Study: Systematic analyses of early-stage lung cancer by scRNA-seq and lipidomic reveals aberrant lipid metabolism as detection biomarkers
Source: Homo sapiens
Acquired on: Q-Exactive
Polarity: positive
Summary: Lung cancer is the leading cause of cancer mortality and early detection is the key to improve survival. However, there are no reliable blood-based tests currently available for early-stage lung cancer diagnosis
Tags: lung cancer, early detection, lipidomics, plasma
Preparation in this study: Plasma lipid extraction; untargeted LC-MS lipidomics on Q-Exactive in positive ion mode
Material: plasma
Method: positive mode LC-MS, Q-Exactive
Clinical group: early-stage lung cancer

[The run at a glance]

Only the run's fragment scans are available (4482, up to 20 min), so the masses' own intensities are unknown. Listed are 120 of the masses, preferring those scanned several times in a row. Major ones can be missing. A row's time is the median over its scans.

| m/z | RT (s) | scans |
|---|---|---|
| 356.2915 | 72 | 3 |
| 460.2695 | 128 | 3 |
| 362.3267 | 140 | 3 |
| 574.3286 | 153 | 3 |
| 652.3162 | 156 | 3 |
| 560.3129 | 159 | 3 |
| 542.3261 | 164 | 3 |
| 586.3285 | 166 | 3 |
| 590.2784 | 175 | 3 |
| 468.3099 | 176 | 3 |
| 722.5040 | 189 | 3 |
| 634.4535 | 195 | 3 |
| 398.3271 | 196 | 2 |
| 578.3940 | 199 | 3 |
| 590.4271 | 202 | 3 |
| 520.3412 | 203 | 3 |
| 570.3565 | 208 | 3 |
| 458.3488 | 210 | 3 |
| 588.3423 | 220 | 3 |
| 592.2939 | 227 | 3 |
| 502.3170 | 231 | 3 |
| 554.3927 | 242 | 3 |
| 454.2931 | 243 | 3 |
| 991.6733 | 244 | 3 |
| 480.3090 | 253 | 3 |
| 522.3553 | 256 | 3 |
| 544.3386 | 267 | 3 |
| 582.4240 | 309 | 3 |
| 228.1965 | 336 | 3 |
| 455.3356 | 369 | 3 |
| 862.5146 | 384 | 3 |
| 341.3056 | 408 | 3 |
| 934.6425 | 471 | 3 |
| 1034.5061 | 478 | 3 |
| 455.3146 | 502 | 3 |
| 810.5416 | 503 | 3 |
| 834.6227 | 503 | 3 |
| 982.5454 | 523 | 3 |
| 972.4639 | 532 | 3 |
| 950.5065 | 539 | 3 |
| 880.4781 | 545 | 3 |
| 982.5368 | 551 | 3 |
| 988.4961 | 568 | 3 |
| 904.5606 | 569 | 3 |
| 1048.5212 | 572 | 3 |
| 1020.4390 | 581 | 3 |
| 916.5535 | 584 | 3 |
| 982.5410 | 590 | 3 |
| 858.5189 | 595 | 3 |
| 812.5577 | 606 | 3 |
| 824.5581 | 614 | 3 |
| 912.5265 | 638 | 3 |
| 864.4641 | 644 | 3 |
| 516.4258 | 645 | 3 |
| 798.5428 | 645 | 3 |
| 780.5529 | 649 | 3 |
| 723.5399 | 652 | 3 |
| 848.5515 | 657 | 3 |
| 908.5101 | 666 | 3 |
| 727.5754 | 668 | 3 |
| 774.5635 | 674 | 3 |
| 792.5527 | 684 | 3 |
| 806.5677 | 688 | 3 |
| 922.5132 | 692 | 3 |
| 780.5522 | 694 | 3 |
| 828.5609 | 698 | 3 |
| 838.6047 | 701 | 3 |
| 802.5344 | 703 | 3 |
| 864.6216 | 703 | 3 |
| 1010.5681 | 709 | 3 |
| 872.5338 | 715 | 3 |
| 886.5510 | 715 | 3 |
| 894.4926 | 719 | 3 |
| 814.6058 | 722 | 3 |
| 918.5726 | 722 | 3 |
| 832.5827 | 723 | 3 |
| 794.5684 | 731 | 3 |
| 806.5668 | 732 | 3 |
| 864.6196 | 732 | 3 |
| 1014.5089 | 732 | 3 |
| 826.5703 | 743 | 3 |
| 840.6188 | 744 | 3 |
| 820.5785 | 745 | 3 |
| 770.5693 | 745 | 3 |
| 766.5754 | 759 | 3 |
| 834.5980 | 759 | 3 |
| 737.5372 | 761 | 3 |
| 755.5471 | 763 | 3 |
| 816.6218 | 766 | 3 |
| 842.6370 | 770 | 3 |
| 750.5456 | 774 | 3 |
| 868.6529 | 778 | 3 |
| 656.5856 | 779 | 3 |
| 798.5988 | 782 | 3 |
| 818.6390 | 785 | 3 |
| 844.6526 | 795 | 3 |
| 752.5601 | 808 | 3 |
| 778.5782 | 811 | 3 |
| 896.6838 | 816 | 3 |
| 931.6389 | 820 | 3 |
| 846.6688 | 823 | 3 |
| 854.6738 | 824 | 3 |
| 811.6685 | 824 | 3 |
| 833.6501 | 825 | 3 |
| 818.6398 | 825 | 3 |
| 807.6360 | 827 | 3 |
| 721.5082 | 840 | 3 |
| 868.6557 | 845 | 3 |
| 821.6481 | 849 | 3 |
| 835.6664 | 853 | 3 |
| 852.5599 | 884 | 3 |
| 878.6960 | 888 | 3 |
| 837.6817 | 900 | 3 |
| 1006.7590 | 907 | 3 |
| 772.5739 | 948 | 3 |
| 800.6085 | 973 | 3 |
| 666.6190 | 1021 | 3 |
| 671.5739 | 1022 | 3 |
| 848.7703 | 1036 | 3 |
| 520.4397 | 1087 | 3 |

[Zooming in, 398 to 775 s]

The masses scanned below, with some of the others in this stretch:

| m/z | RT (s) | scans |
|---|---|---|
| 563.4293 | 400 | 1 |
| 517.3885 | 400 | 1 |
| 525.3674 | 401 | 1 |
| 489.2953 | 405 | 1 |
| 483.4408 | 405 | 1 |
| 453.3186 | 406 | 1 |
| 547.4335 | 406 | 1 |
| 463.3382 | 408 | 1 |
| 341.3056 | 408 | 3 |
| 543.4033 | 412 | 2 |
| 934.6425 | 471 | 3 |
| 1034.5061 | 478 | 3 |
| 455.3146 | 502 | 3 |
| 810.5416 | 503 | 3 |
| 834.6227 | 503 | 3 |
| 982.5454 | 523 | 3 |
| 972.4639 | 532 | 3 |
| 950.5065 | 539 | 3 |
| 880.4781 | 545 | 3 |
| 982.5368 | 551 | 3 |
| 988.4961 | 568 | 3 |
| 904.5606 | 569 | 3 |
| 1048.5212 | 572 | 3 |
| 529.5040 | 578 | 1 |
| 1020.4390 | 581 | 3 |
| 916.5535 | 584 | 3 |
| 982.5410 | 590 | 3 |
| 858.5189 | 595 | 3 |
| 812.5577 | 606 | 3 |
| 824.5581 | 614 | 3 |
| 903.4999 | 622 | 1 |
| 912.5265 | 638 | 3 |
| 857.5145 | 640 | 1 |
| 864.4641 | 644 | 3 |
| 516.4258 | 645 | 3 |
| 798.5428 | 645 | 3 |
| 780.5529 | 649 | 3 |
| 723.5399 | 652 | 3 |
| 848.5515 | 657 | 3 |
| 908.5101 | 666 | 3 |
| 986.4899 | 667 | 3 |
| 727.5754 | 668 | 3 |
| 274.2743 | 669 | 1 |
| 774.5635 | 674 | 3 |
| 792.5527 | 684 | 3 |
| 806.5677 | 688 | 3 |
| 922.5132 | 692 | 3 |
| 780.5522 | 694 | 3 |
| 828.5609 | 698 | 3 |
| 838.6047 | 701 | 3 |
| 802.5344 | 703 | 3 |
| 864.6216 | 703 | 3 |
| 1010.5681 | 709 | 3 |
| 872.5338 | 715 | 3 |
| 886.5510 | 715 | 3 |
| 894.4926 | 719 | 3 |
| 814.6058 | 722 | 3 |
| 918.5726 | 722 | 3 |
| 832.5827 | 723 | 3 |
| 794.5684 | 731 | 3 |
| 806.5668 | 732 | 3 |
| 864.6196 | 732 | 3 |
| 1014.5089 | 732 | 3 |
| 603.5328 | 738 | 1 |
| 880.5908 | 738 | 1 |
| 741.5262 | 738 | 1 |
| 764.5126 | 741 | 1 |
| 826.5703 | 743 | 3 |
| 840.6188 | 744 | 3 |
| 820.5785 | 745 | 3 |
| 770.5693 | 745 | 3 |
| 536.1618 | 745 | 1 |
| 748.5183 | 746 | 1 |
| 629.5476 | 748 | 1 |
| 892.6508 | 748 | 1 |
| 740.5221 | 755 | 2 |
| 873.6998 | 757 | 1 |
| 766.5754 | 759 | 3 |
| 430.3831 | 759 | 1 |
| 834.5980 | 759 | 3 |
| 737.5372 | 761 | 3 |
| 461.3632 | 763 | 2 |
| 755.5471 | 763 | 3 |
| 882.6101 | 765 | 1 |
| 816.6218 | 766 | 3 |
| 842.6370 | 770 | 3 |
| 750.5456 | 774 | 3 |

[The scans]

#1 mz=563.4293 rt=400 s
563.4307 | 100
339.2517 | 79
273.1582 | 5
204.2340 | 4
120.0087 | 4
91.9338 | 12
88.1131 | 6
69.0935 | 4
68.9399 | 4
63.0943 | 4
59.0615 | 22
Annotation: By mass alone: 88.1131 C5H14N+, 59.0615 C2H7N2+. Formula: undetermined. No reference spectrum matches.

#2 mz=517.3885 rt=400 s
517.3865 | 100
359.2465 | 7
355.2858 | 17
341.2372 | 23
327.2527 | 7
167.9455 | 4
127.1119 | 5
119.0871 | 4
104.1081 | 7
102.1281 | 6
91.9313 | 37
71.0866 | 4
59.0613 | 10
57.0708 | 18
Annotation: Ion formula probably C30H54NaO5+. The call may need more than this one scan.

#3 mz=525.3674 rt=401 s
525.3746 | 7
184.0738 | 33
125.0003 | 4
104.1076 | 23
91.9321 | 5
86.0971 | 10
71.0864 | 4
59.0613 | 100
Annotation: By mass alone: 104.1076 C5H14NO+, 86.0971 C5H12N+, 59.0613 C2H7N2+. Possible markers: 104.1076 (choline). Tentative formulas, best first: C25H54N2O7P+ 0.21. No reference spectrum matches.

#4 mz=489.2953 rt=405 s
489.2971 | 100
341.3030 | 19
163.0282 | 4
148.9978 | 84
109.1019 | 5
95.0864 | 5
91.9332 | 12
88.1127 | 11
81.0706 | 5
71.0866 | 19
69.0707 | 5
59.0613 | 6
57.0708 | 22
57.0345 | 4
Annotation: C23H47NaO7P+; most likely C23H47O7P as [M+Na]+. No structure assigned. Class: Glycerophospholipids.
Structure candidates for C23H47O7P [M+Na]+, most likely first: CCCCCCCCCCCCCCCCCC(=O)OCC(O)COP(=O)(OC)OC (in silico) (0.13) | CCCCCCCCCCCCCCCCCC(=O)OCC(O)COP(=O)(O)OCC (in silico) (0.07) | other (0.80)
Annotated peaks: 57.0345 = C3H5O+ | 57.0708 = C4H9+ | 69.0707 = C5H9+ | 71.0866 = C5H11+ | 81.0706 = C6H9+ | 95.0864 = C7H11+ | 109.1019 = C8H13+ | 148.9978 = C2H7NaO4P+ | 489.2971 = C23H47NaO7P+ (precursor)

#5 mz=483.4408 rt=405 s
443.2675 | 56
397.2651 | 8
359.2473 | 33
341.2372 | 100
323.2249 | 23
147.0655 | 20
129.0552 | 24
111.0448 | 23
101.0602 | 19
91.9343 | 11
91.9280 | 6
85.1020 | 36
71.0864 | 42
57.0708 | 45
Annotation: C30H59O4+; most likely C30H58O4 as [M+H]+. No structure assigned. Much of the strong signal is not assigned to this ion.

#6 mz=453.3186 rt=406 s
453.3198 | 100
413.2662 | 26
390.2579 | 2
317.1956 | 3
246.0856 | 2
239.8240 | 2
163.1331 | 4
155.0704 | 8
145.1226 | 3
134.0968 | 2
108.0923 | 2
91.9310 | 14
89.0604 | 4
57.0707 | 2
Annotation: Ion formula probably C24H46NaO6+. A better scan would help confirm this.

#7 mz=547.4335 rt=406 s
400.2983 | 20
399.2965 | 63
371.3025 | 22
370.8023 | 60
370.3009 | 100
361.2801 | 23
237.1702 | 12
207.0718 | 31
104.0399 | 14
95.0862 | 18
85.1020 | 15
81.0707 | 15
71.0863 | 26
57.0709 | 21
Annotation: Ion formula probably C29H59N2O7+. Another ion of the same compound would help confirm this.

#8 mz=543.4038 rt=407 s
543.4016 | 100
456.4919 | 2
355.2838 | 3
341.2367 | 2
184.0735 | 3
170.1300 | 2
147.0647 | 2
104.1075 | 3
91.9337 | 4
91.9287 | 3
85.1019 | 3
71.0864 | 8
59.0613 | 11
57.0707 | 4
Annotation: By mass alone: 104.1075 C5H14NO+, 85.1019 C6H13+, 71.0864 C5H11+, 59.0613 C2H7N2+, 57.0707 C4H9+. Possible markers: 104.1075 (choline). Formula: undetermined. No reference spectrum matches.

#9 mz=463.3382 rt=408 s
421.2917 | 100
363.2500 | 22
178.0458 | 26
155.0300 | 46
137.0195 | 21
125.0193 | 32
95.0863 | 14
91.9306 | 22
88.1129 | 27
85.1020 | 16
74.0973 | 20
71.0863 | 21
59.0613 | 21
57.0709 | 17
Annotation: Losses from the precursor: C3H6 to 421.2917. By mass alone: 95.0863 C7H11+, 88.1129 C5H14N+, 85.1020 C6H13+, 74.0973 C4H12N+, 71.0863 C5H11+, 59.0613 C2H7N2+, 57.0709 C4H9+. Formula: undetermined. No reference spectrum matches.

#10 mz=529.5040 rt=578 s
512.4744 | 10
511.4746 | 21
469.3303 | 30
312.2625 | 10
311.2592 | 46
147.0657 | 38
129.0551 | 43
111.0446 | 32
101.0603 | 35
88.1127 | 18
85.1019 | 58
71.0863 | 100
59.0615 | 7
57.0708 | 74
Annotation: C32H66NO4+; most likely C32H62O4 as [M+NH4]+. No structure assigned. Class: Fatty Acyls. What was isolated is the M+1 isotope of that ion.

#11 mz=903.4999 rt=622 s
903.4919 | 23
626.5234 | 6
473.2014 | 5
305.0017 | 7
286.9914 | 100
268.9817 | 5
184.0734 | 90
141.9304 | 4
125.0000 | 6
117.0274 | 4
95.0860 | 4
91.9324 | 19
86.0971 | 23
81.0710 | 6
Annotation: By mass alone: 86.0971 C5H12N+, 81.0710 C6H9+. Formula: undetermined. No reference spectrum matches.

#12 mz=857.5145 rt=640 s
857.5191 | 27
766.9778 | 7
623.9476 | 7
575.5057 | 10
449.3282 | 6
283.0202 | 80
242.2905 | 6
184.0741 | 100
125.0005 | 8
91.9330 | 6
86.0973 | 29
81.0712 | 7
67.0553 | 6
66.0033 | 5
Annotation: By mass alone: 86.0973 C5H12N+, 81.0712 C6H9+, 67.0553 C5H7+. Formula: undetermined. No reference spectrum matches.

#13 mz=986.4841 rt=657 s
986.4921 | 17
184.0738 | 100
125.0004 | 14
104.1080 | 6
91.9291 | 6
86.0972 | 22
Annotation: By mass alone: 104.1080 C5H14NO+, 86.0972 C5H12N+. Formula: undetermined. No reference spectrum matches.

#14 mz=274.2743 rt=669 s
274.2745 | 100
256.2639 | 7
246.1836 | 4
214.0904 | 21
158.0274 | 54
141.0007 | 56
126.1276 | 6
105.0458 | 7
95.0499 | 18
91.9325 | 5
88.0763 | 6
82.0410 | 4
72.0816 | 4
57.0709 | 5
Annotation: Ion formula C16H36NO2+; adduct and structure open. Much of the strong signal is not assigned to this ion.

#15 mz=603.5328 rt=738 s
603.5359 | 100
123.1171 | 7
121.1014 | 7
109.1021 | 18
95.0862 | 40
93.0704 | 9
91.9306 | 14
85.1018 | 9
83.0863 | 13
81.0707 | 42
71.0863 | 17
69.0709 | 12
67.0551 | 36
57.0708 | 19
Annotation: Ion formula probably C39H71O4+.
Annotated peaks: 57.0708 = C4H9+ | 67.0551 = C5H7+ | 69.0709 = C5H9+ | 71.0863 = C5H11+ | 81.0707 = C6H9+ | 83.0863 = C6H11+ | 85.1018 = C6H13+ | 93.0704 = C7H9+ | 95.0862 = C7H11+ | 109.1021 = C8H13+ | 121.1014 = C9H13+ | 123.1171 = C9H15+ | 603.5359 = C39H71O4+ (precursor)

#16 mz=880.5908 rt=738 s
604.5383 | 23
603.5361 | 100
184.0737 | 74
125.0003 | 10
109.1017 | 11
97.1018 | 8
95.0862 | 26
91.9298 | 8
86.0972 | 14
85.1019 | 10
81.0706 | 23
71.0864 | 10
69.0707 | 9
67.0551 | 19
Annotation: Ion formula C45H87NO13P+; adduct and structure open. Class: Glycerophospholipids. A better scan would help confirm this.
Annotated peaks: 67.0551 = C5H7+ | 69.0707 = C5H9+ | 71.0864 = C5H11+ | 81.0706 = C6H9+ | 85.1019 = C6H13+ | 95.0862 = C7H11+ | 97.1018 = C7H13+ | 109.1017 = C8H13+ | 125.0003 = C2H6O4P+ | 184.0737 = C5H15NO4P+ | 603.5361 = C39H71O4+

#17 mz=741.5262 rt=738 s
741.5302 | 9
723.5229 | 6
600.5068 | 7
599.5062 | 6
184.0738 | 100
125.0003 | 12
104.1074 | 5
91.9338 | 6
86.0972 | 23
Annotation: Ion formula probably C41H75NO8P+. What was isolated is the M+1 isotope of that ion.

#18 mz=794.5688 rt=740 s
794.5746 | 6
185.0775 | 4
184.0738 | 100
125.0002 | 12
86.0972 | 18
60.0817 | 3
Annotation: Ion formula probably C45H81NO8P+.
Annotated peaks: 86.0972 = C5H12N+ | 125.0002 = C2H6O4P+ | 184.0738 = C5H15NO4P+ | 794.5746 = C45H81NO8P+ (precursor)

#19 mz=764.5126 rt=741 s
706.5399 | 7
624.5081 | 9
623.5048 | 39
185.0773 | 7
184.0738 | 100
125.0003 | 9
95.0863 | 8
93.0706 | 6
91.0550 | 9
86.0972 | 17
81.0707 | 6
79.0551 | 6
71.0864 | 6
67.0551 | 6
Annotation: By mass alone: 95.0863 C7H11+, 93.0706 C7H9+, 91.0550 C7H7+, 86.0972 C5H12N+, 81.0707 C6H9+, 79.0551 C6H7+, 71.0864 C5H11+, 67.0551 C5H7+. Formula: undetermined. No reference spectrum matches.

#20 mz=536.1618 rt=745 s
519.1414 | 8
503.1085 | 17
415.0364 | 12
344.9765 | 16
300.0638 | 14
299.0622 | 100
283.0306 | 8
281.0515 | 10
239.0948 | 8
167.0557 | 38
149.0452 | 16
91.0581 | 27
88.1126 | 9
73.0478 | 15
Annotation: Reads as siloxane background ion.

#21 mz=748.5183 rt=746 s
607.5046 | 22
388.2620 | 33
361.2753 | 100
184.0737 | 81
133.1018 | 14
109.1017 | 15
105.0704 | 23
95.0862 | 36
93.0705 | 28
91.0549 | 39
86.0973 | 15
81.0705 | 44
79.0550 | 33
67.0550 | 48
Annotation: Ion formula probably C39H75NO10P+. A better scan would help confirm this.
Annotated peaks: 67.0550 = C5H7+ | 79.0550 = C6H7+ | 81.0705 = C6H9+ | 86.0973 = C5H12N+ | 91.0549 = C7H7+ | 93.0705 = C7H9+ | 95.0862 = C7H11+ | 105.0704 = C8H9+ | 109.1017 = C8H13+ | 133.1018 = C10H13+ | 184.0737 = C5H15NO4P+ | 361.2753 = C23H37O3+ | 388.2620 = C20H39NO4P+

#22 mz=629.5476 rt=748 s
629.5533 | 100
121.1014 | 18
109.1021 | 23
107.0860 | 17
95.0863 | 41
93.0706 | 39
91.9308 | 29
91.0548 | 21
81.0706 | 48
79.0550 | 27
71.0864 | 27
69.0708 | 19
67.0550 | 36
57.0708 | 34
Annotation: Ion formula probably C41H73O4+. A better scan would help confirm this.
Annotated peaks: 57.0708 = C4H9+ | 67.0550 = C5H7+ | 69.0708 = C5H9+ | 71.0864 = C5H11+ | 79.0550 = C6H7+ | 81.0706 = C6H9+ | 91.0548 = C7H7+ | 93.0706 = C7H9+ | 95.0863 = C7H11+ | 107.0860 = C8H11+ | 109.1021 = C8H13+ | 121.1014 = C9H13+ | 629.5533 = C41H73O4+ (precursor)

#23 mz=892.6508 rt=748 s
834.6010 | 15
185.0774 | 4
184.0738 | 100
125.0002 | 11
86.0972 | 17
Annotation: Ion formula probably C51H91NO9P+.
Annotated peaks: 86.0972 = C5H12N+ | 125.0002 = C2H6O4P+ | 184.0738 = C5H15NO4P+ | 834.6010 = C48H85NO8P+

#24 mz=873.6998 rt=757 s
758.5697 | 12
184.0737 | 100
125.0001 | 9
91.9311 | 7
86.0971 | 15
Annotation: C49H98N2O8P+; most likely C49H94NO8P as [M+NH4]+. No structure assigned.
Annotated peaks: 86.0971 = C5H12N+ | 184.0737 = C5H15NO4P+ | 758.5697 = C42H81NO8P+

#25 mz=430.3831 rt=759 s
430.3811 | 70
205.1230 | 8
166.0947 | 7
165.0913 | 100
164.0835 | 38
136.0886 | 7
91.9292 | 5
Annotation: Tentative formulas, best first: C27H48N3O+ 0.10. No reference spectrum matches.

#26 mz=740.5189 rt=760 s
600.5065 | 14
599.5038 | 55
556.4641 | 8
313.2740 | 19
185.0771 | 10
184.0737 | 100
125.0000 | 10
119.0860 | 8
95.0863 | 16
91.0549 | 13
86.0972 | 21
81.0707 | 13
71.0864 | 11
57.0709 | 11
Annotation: Ion formula probably C41H75NO8P+. A better scan would help confirm this.
Annotated peaks: 57.0709 = C4H9+ | 71.0864 = C5H11+ | 81.0707 = C6H9+ | 86.0972 = C5H12N+ | 91.0549 = C7H7+ | 95.0863 = C7H11+ | 119.0860 = C9H11+ | 125.0000 = C2H6O4P+ | 184.0737 = C5H15NO4P+ | 313.2740 = C19H37O3+ | 599.5038 = C39H67O4+

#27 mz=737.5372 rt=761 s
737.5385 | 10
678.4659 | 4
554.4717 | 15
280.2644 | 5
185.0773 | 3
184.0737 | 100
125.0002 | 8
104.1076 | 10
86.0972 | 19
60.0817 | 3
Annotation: By mass alone: 104.1076 C5H14NO+, 86.0972 C5H12N+. Formula: undetermined. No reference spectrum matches.

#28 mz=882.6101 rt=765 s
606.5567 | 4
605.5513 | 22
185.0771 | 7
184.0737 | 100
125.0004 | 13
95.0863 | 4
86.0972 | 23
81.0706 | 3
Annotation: Ion formula probably C45H89NO13P+. A better scan would help confirm this.
Annotated peaks: 95.0863 = C7H11+ | 125.0004 = C2H6O4P+ | 184.0737 = C5H15NO4P+ | 605.5513 = C39H73O4+

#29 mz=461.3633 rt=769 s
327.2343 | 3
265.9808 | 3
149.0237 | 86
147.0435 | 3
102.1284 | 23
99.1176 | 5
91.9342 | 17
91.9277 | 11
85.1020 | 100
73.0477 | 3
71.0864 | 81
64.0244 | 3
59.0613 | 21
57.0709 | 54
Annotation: [M+H]+ of C29H48O4; a weak lead is CC(C)CCCCCCCCOC(=O)c1ccccc1C(=O)OCCCCCCCC(C)C or something close to it. Class: Benzene and substituted derivatives.
Structure candidates for C29H48O4 [M+H]+, most likely first: CC(C)CCCCCCCCOC(=O)c1ccccc1C(=O)OCCCCCCCC(C)C (0.10) | 1-O-decyl 2-O-undecyl benzene-1,2-dicarboxylate, CCCCCCCCCCCOC(=O)c1ccccc1C(=O)OCCCCCCCCCC (0.08) | CC(C)CCCCCCCCCCOC(=O)c1ccccc1C(=O)OCCCCCC(C)C (0.05) | 1-O-decyl 2-O-(9-methyldecyl) benzene-1,2-dicarboxylate, CCCCCCCCCCOC(=O)c1ccccc1C(=O)OCCCCCCCCC(C)C (0.04) | 2-O-(8-methylnonyl) 1-O-undecyl benzene-1,2-dicarboxylate, CCCCCCCCCCCOC(=O)c1ccccc1C(=O)OCCCCCCCC(C)C (0.03) | other (0.70)
Annotated peaks: 57.0709 = C4H9+ | 71.0864 = C5H11+ | 85.1020 = C6H13+ | 99.1176 = C7H15+ | 149.0237 = C8H5O3+

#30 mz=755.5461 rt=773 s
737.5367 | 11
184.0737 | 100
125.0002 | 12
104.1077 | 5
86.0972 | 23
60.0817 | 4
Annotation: Losses from the precursor: H2O to 737.5367. By mass alone: 86.0972 C5H12N+. Formula: undetermined. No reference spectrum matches.

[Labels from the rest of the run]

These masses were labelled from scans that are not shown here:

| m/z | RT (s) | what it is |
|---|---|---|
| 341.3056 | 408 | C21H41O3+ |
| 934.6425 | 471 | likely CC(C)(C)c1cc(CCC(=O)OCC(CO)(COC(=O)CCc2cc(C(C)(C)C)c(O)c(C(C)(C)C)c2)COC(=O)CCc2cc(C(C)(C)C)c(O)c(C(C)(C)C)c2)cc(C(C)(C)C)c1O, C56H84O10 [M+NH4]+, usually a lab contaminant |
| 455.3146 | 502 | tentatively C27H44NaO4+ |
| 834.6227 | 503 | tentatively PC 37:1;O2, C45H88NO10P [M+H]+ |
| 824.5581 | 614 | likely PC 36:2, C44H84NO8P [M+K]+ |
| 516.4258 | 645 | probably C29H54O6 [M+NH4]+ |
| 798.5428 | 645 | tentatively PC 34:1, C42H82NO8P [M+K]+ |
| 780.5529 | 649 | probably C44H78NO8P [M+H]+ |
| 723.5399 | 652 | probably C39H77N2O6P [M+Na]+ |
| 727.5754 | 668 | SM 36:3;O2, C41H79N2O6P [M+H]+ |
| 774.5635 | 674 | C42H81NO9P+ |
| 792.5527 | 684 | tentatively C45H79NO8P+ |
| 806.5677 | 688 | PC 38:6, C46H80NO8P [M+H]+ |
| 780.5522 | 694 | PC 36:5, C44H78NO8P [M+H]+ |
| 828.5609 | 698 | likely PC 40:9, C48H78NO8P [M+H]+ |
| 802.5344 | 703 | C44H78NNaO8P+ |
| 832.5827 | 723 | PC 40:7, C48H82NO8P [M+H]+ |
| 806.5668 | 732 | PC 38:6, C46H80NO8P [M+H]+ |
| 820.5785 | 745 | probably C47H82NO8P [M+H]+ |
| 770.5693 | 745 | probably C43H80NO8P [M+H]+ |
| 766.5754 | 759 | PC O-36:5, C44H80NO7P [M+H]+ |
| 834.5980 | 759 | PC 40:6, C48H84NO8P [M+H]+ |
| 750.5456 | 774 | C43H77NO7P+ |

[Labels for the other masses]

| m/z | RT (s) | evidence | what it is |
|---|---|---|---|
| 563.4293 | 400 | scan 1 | unknown |
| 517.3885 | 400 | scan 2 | tentatively C30H54NaO5+ |
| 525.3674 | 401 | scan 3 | unknown |
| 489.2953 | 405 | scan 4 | probably C23H47O7P [M+Na]+ |
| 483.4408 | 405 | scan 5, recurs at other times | probably C30H58O4 [M+H]+ (the spectrum may be mixed) (perhaps background, or a peak's tail) |
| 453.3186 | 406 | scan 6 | tentatively C24H46NaO6+ |
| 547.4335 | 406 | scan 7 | tentatively C29H59N2O7+ |
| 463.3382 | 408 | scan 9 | unknown |
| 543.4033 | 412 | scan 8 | unknown |
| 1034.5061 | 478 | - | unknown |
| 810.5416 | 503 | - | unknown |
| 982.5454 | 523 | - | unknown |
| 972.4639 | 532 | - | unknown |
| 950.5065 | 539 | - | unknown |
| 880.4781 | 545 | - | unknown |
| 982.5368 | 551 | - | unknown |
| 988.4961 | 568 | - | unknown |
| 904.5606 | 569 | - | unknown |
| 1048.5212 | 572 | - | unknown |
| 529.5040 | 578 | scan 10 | perhaps an isotope peak of C32H66NO4+ |
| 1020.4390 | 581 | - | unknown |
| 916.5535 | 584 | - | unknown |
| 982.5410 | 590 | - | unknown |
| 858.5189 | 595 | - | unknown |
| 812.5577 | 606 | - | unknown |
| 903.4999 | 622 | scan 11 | unknown |
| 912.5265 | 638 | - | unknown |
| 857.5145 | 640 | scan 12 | unknown |
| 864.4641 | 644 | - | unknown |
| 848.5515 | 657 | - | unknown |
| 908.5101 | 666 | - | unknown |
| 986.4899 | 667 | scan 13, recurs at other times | unknown (perhaps background, or a peak's tail) |
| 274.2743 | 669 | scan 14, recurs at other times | probably C16H36NO2+ (the spectrum may be mixed) (perhaps background, or a peak's tail) |
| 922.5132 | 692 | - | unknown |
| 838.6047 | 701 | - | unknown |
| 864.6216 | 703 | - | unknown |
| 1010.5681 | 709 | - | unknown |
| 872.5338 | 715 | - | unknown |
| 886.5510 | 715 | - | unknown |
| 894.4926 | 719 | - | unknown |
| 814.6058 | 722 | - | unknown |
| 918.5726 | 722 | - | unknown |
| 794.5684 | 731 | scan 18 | tentatively C45H81NO8P+ |
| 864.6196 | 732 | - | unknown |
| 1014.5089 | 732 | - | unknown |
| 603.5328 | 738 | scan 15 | tentatively C39H71O4+ |
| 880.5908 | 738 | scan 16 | probably C45H87NO13P+ |
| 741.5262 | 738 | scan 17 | perhaps an isotope peak of C41H75NO8P+ |
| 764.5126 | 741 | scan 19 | unknown |
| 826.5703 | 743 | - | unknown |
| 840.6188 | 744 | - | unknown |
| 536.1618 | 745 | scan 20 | probably a siloxane background ion |
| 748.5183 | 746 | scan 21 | tentatively C39H75NO10P+ |
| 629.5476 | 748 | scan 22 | tentatively C41H73O4+ |
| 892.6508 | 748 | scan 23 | tentatively C51H91NO9P+ |
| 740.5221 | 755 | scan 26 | tentatively C41H75NO8P+ |
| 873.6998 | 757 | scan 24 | probably C49H94NO8P [M+NH4]+ |
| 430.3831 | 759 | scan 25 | unknown |
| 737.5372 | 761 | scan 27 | unknown |
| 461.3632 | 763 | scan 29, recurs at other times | tentatively CC(C)CCCCCCCCOC(=O)c1ccccc1C(=O)OCCCCCCCC(C)C or an isomer, C29H48O4 [M+H]+, usually a lab contaminant (perhaps background, or a peak's tail) |
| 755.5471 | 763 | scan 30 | unknown |
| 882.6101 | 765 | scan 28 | tentatively C45H89NO13P+ |
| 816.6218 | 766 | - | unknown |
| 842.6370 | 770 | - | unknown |